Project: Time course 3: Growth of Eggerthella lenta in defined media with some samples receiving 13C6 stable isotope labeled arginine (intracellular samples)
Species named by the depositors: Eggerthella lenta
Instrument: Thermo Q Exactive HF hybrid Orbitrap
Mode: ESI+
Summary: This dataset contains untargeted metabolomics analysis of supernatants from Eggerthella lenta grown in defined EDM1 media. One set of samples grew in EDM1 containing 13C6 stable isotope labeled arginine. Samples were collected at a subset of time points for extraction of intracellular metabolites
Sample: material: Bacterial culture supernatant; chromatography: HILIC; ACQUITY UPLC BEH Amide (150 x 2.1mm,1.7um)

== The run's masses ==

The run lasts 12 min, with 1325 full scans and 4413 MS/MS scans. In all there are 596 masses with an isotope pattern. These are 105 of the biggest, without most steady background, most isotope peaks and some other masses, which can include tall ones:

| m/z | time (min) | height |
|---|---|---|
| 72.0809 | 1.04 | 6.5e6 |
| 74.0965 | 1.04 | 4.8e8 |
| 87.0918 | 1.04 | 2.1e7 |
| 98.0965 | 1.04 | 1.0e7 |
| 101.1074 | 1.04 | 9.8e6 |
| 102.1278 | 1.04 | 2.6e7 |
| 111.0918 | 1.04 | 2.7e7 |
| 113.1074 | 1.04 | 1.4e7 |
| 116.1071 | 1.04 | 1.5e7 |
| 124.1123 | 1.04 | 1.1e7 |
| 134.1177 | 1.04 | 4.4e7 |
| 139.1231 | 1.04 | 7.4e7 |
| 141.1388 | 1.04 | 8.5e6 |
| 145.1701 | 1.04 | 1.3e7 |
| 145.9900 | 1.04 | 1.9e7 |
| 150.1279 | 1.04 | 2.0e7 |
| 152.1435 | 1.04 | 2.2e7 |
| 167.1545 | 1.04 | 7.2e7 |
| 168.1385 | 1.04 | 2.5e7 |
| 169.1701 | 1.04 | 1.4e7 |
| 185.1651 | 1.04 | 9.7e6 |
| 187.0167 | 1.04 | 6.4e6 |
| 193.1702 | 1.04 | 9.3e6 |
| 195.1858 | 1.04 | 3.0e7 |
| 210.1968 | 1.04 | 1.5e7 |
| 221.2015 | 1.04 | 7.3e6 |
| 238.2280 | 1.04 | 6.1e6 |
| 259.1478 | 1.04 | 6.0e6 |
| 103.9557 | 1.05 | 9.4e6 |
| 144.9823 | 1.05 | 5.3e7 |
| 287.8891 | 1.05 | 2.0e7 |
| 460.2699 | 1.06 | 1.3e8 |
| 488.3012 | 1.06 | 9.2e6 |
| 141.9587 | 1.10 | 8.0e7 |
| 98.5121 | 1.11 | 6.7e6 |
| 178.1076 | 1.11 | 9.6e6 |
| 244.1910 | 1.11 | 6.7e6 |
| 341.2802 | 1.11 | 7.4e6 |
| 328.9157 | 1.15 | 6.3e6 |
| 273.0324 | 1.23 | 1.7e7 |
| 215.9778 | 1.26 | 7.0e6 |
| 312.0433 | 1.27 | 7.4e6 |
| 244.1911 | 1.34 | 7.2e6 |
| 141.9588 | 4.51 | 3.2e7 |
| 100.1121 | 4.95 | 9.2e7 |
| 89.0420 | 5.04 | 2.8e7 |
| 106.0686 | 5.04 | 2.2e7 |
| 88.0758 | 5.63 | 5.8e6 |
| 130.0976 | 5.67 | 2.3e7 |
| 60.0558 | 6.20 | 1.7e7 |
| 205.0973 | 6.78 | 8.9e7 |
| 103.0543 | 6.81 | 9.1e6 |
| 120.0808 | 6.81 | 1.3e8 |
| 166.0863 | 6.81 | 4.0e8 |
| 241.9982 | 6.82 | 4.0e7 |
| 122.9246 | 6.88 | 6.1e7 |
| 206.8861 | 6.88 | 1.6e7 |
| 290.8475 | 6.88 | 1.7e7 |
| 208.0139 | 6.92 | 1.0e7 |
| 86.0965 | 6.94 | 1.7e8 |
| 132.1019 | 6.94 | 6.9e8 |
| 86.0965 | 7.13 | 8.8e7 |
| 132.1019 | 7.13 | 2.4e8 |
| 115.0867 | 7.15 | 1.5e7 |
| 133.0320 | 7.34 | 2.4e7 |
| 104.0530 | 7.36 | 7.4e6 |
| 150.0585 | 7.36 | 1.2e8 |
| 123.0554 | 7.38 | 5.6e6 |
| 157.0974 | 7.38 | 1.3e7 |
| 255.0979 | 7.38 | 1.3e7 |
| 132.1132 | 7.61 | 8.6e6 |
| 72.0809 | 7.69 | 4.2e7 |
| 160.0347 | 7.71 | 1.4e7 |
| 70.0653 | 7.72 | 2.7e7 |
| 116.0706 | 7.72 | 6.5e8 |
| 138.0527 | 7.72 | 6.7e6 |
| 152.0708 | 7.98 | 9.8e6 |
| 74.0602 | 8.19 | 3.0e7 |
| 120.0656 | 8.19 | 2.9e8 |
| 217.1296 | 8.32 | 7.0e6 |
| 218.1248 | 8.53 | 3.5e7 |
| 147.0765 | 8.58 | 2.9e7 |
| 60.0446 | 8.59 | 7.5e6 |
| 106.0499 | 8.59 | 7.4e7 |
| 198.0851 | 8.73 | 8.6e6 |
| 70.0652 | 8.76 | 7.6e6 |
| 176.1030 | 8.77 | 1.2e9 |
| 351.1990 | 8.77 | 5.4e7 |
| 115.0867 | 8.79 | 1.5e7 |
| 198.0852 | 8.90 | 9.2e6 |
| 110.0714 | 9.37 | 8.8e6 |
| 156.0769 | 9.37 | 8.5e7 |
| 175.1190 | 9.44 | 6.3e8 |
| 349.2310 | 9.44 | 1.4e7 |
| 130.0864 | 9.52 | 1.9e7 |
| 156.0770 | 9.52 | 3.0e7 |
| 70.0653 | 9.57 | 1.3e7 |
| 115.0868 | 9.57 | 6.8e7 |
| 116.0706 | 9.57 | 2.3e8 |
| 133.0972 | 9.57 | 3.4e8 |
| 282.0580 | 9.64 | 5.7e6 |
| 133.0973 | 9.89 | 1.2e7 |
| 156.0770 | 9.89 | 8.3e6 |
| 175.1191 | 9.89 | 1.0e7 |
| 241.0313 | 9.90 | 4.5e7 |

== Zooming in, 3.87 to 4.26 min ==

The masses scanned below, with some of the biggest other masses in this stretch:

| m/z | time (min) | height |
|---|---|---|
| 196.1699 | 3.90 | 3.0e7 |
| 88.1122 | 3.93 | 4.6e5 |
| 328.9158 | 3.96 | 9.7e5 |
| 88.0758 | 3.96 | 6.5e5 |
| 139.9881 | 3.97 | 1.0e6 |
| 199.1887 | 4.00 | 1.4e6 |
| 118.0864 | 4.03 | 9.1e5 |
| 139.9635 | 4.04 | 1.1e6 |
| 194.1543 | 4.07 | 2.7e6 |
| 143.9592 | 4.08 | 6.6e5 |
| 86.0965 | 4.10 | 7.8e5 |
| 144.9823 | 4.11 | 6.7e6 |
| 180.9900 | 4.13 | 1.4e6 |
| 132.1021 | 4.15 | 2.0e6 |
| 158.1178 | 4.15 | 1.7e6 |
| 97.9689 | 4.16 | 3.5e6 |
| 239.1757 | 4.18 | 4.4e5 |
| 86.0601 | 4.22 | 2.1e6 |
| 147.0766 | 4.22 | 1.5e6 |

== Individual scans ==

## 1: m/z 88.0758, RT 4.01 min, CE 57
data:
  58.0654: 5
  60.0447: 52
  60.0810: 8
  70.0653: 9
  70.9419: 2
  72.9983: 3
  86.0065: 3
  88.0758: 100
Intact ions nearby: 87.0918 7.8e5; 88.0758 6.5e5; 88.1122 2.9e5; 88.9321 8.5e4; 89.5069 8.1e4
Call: C4H10NO+; most likely C4H9NO as [M+H]+. No structure assigned.
Possible structures for C4H9NO [M+H]+ (probability):
- N-ethylacetamide, CCNC(C)=O, p=0.49
- something else, p=0.51
Annotated peaks:
- 58.0654 = C3H8N+ (CH2O lost)
- 60.0447 = C2H6NO+ (C2H4 lost)
- 60.0810 = C3H10N+ (CO lost)
- 70.0653 = C4H8N+ (H2O lost)
- 88.0758 = precursor

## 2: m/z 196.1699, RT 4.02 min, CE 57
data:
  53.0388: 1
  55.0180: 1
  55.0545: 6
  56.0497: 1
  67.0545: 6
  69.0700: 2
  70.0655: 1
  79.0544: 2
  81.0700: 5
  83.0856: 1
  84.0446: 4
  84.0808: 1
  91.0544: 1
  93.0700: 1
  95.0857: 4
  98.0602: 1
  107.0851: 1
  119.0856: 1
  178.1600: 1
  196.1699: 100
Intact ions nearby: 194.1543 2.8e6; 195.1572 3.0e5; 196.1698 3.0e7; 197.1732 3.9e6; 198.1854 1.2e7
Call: C12H22NO+; most likely C12H21NO as [M+H]+. No structure assigned.
Possible structures for C12H21NO [M+H]+ (probability):
- 5-[(E)-oct-1-enyl]pyrrolidin-2-one, CCCCCCC=CC1CCC(=O)N1, p=0.16
- something else, p=0.84
Annotated peaks:
- 53.0388 = C4H5+
- 55.0180 = C3H3O+
- 55.0545 = C4H7+
- 56.0497 = C3H6N+
- 67.0545 = C5H7+
- 69.0700 = C5H9+
- 70.0655 = C4H8N+
- 79.0544 = C6H7+
- 81.0700 = C6H9+
- 83.0856 = C6H11+
- 84.0446 = C4H6NO+
- 84.0808 = C5H10N+
- 91.0544 = C7H7+
- 93.0700 = C7H9+
- 95.0857 = C7H11+
- 98.0602 = C5H8NO+ (C7H14 lost)
- 107.0851 = C8H11+ (C4H11NO lost)
- 119.0856 = C9H11+
- 178.1600 = C12H20N+ (H2O lost)
- 196.1699 = precursor

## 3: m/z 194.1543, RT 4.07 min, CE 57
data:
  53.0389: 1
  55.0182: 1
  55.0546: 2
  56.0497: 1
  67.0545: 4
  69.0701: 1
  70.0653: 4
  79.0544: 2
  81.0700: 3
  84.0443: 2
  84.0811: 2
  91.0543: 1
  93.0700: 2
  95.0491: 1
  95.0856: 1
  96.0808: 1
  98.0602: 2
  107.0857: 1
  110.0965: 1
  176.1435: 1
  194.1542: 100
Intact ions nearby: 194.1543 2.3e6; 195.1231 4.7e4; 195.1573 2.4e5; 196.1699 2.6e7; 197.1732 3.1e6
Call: C12H20NO+; most likely C12H19NO as [M+H]+. No structure assigned.
Possible structures for C12H19NO [M+H]+ (probability):
- 1-azatricyclo[7.3.1.05,13]tridecan-2-one, O=C1CCC2CCCC3CCCN1C32, p=0.15
- 4-methyl-9-azatricyclo[7.3.0.03,5]dodecan-8-one, CC1C2CCC(=O)N3CCCC3CC12, p=0.06
- C=CCC1CCCC(=O)N2CCCC12, p=0.05
- something else, p=0.74
Annotated peaks:
- 53.0389 = C4H5+
- 55.0182 = C3H3O+
- 55.0546 = C4H7+
- 56.0497 = C3H6N+
- 67.0545 = C5H7+
- 69.0701 = C5H9+
- 70.0653 = C4H8N+
- 79.0544 = C6H7+
- 81.0700 = C6H9+
- 84.0443 = C4H6NO+
- 84.0811 = C5H10N+
- 91.0543 = C7H7+
- 93.0700 = C7H9+
- 95.0491 = C6H7O+ (C6H13N lost)
- 95.0856 = C7H11+ (C5H9NO lost)
- 96.0808 = C6H10N+ (C6H10O lost)
- 98.0602 = C5H8NO+ (C7H12 lost)
- 107.0857 = C8H11+ (C4H9NO lost)
- 110.0965 = C7H12N+ (C5H8O lost)
- 176.1435 = C12H18N+ (H2O lost)
- 194.1542 = precursor

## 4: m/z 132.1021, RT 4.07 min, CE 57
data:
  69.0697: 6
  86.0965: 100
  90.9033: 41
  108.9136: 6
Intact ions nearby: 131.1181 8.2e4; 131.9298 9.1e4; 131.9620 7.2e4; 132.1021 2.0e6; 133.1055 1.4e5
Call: Tentatively Leucine, CC(C)CC(N)C(=O)O or a related isomer (C6H13NO2, [M+H]+). Class: Carboxylic acids and derivatives.
Annotated peaks:
- 69.0697 = C5H9+ (CH5NO2 lost)
- 86.0965 = C5H12N+ (CH2O2 lost)

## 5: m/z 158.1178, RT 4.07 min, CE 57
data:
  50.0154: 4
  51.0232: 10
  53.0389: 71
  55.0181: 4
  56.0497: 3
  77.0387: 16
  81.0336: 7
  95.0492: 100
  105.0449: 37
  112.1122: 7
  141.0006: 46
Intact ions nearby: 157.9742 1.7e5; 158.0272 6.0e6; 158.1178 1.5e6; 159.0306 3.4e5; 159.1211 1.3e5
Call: The ion is C8H16NO2+.
Annotated peaks:
- 51.0232 = C4H3+
- 53.0389 = C4H5+
- 55.0181 = C3H3O+
- 77.0387 = C6H5+
- 81.0336 = C5H5O+
- 95.0492 = C6H7O+
- 112.1122 = C7H14N+ (CH2O2 lost)

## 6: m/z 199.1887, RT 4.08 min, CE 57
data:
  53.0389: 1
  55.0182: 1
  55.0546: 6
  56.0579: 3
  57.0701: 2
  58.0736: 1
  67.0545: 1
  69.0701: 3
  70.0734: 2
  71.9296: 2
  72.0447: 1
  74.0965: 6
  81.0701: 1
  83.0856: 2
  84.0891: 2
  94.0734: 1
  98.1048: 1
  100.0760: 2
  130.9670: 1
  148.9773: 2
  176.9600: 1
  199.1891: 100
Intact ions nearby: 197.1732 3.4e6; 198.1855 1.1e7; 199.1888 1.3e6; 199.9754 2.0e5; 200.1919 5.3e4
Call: Small ions: 74.0965 C4H12N+. No formula scored well. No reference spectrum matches.

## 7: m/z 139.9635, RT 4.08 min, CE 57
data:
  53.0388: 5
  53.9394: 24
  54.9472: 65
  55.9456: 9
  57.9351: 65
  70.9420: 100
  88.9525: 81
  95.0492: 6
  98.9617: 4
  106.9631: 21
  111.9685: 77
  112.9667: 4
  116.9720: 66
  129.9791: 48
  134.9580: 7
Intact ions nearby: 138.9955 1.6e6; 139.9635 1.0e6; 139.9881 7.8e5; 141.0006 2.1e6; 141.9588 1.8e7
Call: Reads as inorganic or metal-containing ion.

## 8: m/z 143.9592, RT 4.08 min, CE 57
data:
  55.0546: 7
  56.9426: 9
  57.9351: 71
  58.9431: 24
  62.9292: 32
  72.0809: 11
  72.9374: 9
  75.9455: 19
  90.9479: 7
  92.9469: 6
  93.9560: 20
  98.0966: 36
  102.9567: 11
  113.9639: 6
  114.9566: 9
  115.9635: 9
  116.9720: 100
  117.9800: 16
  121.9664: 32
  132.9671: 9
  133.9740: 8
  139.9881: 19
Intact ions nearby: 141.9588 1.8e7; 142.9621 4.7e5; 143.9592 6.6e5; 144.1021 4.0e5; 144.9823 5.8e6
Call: Reads as inorganic or metal-containing ion.

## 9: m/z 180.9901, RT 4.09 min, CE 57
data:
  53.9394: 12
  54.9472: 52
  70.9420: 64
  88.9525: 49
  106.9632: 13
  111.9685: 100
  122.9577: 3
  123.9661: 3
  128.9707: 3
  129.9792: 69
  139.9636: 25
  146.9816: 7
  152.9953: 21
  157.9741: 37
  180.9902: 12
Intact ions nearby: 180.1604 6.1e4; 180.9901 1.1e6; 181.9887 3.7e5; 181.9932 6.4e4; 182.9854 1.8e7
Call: Reads as inorganic or metal-containing ion.

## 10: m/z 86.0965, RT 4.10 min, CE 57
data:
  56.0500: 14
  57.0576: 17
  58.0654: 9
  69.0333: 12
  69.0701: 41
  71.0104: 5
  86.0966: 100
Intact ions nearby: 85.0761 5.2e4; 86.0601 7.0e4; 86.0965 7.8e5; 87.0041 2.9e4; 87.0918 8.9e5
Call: The ion is C5H12N+.
Annotated peaks:
- 56.0500 = C3H6N+ (C2H6 lost)
- 58.0654 = C3H8N+ (C2H4 lost)
- 69.0701 = C5H9+ (NH3 lost)
- 86.0966 = precursor

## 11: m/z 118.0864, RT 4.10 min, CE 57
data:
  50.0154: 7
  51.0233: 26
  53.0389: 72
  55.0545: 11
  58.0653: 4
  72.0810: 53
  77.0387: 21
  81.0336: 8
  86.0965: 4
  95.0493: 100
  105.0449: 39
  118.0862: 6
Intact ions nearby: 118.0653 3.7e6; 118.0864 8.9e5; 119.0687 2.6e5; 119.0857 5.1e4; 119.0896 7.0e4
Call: The ion is C5H12NO2+. Class: Carboxylic acids and derivatives. The spectrum may be mixed.
Annotated peaks:
- 51.0233 = C4H3+
- 53.0389 = C4H5+
- 55.0545 = C4H7+ (CH5NO2 lost)
- 58.0653 = C3H8N+ (C2H4O2 lost)
- 72.0810 = C4H10N+ (CH2O2 lost)
- 118.0862 = precursor

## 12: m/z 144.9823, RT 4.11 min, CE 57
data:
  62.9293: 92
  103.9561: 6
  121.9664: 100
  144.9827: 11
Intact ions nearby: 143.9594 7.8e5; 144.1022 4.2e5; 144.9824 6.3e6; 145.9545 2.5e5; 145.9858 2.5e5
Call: Reads as inorganic or metal-containing ion.

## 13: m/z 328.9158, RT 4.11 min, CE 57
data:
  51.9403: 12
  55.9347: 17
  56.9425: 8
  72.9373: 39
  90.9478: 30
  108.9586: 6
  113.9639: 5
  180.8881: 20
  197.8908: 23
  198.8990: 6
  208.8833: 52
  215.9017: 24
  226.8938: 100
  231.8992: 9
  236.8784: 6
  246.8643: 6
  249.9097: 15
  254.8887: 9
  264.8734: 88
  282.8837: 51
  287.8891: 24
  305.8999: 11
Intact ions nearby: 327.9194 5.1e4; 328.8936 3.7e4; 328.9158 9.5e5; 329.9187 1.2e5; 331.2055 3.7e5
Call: Reads as inorganic or metal-containing ion.

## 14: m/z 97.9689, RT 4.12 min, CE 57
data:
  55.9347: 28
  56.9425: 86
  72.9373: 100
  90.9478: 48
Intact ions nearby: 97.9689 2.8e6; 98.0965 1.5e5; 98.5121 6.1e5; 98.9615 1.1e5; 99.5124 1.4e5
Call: Reads as inorganic or metal-containing ion.

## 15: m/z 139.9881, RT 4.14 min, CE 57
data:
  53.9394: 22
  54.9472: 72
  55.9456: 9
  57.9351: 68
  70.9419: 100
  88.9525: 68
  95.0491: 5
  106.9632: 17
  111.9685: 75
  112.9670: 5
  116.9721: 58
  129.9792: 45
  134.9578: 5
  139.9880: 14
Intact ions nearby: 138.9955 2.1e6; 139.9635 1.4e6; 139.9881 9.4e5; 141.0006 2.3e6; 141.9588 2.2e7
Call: Reads as inorganic or metal-containing ion. The spectrum may be mixed.

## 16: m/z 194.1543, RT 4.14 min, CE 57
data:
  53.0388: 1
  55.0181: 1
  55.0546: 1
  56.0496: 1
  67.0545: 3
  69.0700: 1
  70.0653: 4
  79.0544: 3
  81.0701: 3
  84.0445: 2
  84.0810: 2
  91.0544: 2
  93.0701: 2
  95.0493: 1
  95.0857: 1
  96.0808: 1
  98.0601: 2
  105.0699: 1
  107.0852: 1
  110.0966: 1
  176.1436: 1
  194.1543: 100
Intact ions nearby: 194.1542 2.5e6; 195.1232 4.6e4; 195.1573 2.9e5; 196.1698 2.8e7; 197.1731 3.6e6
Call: C12H20NO+; most likely C12H19NO as [M+H]+. No structure assigned.
Possible structures for C12H19NO [M+H]+ (probability):
- 1-azatricyclo[7.3.1.05,13]tridecan-2-one, O=C1CCC2CCCC3CCCN1C32, p=0.15
- 4-methyl-9-azatricyclo[7.3.0.03,5]dodecan-8-one, CC1C2CCC(=O)N3CCCC3CC12, p=0.06
- C=CCC1CCCC(=O)N2CCCC12, p=0.05
- something else, p=0.74
Annotated peaks:
- 53.0388 = C4H5+
- 55.0181 = C3H3O+
- 55.0546 = C4H7+
- 56.0496 = C3H6N+
- 67.0545 = C5H7+
- 69.0700 = C5H9+
- 70.0653 = C4H8N+
- 79.0544 = C6H7+
- 81.0701 = C6H9+
- 84.0445 = C4H6NO+
- 84.0810 = C5H10N+
- 91.0544 = C7H7+
- 93.0701 = C7H9+
- 95.0493 = C6H7O+ (C6H13N lost)
- 95.0857 = C7H11+ (C5H9NO lost)
- 96.0808 = C6H10N+ (C6H10O lost)
- 98.0601 = C5H8NO+ (C7H12 lost)
- 105.0699 = C8H9+ (C4H11NO lost)
- 107.0852 = C8H11+ (C4H9NO lost)
- 110.0966 = C7H12N+ (C5H8O lost)
- 176.1436 = C12H18N+ (H2O lost)
- 194.1543 = precursor

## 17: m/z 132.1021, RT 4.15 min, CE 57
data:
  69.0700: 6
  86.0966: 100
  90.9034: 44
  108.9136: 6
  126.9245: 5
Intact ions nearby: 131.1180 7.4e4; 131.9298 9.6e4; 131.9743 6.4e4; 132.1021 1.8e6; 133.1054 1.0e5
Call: Tentatively Leucine, CC(C)CC(N)C(=O)O or a related isomer (C6H13NO2, [M+H]+). Class: Carboxylic acids and derivatives.
Annotated peaks:
- 69.0700 = C5H9+ (CH5NO2 lost)
- 86.0966 = C5H12N+ (CH2O2 lost)

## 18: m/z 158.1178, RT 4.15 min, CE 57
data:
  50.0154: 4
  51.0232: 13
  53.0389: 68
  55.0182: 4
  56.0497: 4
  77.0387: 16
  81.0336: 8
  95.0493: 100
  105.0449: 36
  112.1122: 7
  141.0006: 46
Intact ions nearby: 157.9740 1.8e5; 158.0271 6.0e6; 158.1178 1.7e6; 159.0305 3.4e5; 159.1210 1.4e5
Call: The ion is C8H16NO2+.
Annotated peaks:
- 51.0232 = C4H3+
- 53.0389 = C4H5+
- 77.0387 = C6H5+
- 81.0336 = C5H5O+
- 95.0493 = C6H7O+
- 112.1122 = C7H14N+ (CH2O2 lost)

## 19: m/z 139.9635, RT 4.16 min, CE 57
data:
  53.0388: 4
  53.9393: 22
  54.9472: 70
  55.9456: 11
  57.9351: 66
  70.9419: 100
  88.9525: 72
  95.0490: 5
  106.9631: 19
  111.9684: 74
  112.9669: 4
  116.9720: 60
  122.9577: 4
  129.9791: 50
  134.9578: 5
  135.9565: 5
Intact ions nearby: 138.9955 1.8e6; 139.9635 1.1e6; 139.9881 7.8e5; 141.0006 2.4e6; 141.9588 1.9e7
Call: Reads as inorganic or metal-containing ion.

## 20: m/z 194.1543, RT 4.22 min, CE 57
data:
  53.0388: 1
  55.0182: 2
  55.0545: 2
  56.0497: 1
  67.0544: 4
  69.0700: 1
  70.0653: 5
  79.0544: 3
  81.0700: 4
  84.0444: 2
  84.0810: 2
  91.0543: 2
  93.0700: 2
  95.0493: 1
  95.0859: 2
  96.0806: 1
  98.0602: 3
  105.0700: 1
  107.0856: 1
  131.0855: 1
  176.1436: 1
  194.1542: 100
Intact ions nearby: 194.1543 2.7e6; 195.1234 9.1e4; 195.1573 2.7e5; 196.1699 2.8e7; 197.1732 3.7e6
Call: C12H20NO+; most likely C12H19NO as [M+H]+. No structure assigned.
Possible structures for C12H19NO [M+H]+ (probability):
- 1-azatricyclo[7.3.1.05,13]tridecan-2-one, O=C1CCC2CCCC3CCCN1C32, p=0.15
- 4-methyl-9-azatricyclo[7.3.0.03,5]dodecan-8-one, CC1C2CCC(=O)N3CCCC3CC12, p=0.06
- C=CCC1CCCC(=O)N2CCCC12, p=0.05
- something else, p=0.74
Annotated peaks:
- 53.0388 = C4H5+
- 55.0182 = C3H3O+
- 55.0545 = C4H7+
- 56.0497 = C3H6N+
- 67.0544 = C5H7+
- 69.0700 = C5H9+
- 70.0653 = C4H8N+
- 79.0544 = C6H7+
- 81.0700 = C6H9+
- 84.0444 = C4H6NO+
- 84.0810 = C5H10N+
- 91.0543 = C7H7+
- 93.0700 = C7H9+
- 95.0493 = C6H7O+ (C6H13N lost)
- 95.0859 = C7H11+ (C5H9NO lost)
- 96.0806 = C6H10N+ (C6H10O lost)
- 98.0602 = C5H8NO+ (C7H12 lost)
- 105.0700 = C8H9+ (C4H11NO lost)
- 107.0856 = C8H11+ (C4H9NO lost)
- 131.0855 = C10H11+
- 176.1436 = C12H18N+ (H2O lost)
- 194.1542 = precursor

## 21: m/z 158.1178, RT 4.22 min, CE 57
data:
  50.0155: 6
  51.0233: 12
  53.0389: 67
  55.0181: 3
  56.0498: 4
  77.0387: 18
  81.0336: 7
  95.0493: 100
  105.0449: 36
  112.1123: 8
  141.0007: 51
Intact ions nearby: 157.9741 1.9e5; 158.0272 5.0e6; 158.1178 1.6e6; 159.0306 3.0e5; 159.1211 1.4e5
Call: The ion is C8H16NO2+.
Annotated peaks:
- 51.0233 = C4H3+
- 53.0389 = C4H5+
- 77.0387 = C6H5+
- 81.0336 = C5H5O+
- 95.0493 = C6H7O+
- 112.1123 = C7H14N+ (CH2O2 lost)

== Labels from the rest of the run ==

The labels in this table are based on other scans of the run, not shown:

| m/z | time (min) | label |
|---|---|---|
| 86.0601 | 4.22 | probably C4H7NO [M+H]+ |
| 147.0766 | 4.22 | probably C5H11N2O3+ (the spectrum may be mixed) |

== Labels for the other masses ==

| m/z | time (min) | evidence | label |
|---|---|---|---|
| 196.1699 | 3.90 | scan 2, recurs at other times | probably C12H21NO [M+H]+ (perhaps background, or a peak's tail) |
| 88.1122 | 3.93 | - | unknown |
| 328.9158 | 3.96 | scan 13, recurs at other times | probably an inorganic or metal-containing ion (perhaps background, or a peak's tail) |
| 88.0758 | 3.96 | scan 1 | probably C4H9NO [M+H]+ |
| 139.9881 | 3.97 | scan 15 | probably an inorganic or metal-containing ion |
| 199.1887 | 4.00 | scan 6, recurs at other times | unknown (perhaps background, or a peak's tail) |
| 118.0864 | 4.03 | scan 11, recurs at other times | C5H12NO2+ (the spectrum may be mixed) (perhaps background, or a peak's tail) |
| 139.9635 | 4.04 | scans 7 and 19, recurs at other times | probably an inorganic or metal-containing ion (perhaps background, or a peak's tail) |
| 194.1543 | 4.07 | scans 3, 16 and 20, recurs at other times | probably C12H19NO [M+H]+ (perhaps background, or a peak's tail) |
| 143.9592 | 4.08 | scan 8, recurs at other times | probably an inorganic or metal-containing ion (perhaps background, or a peak's tail) |
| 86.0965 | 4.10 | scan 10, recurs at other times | C5H12N+ (perhaps background, or a peak's tail) |
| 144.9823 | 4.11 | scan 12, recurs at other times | probably an inorganic or metal-containing ion (perhaps background, or a peak's tail) |
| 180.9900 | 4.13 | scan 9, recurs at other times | probably an inorganic or metal-containing ion (perhaps background, or a peak's tail) |
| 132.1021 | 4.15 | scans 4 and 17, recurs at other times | tentatively Leucine or an isomer, C6H13NO2 [M+H]+ (perhaps background, or a peak's tail) |
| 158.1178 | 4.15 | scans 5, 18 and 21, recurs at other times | C8H16NO2+ (perhaps background, or a peak's tail) |
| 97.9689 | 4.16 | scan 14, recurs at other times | probably an inorganic or metal-containing ion (perhaps background, or a peak's tail) |
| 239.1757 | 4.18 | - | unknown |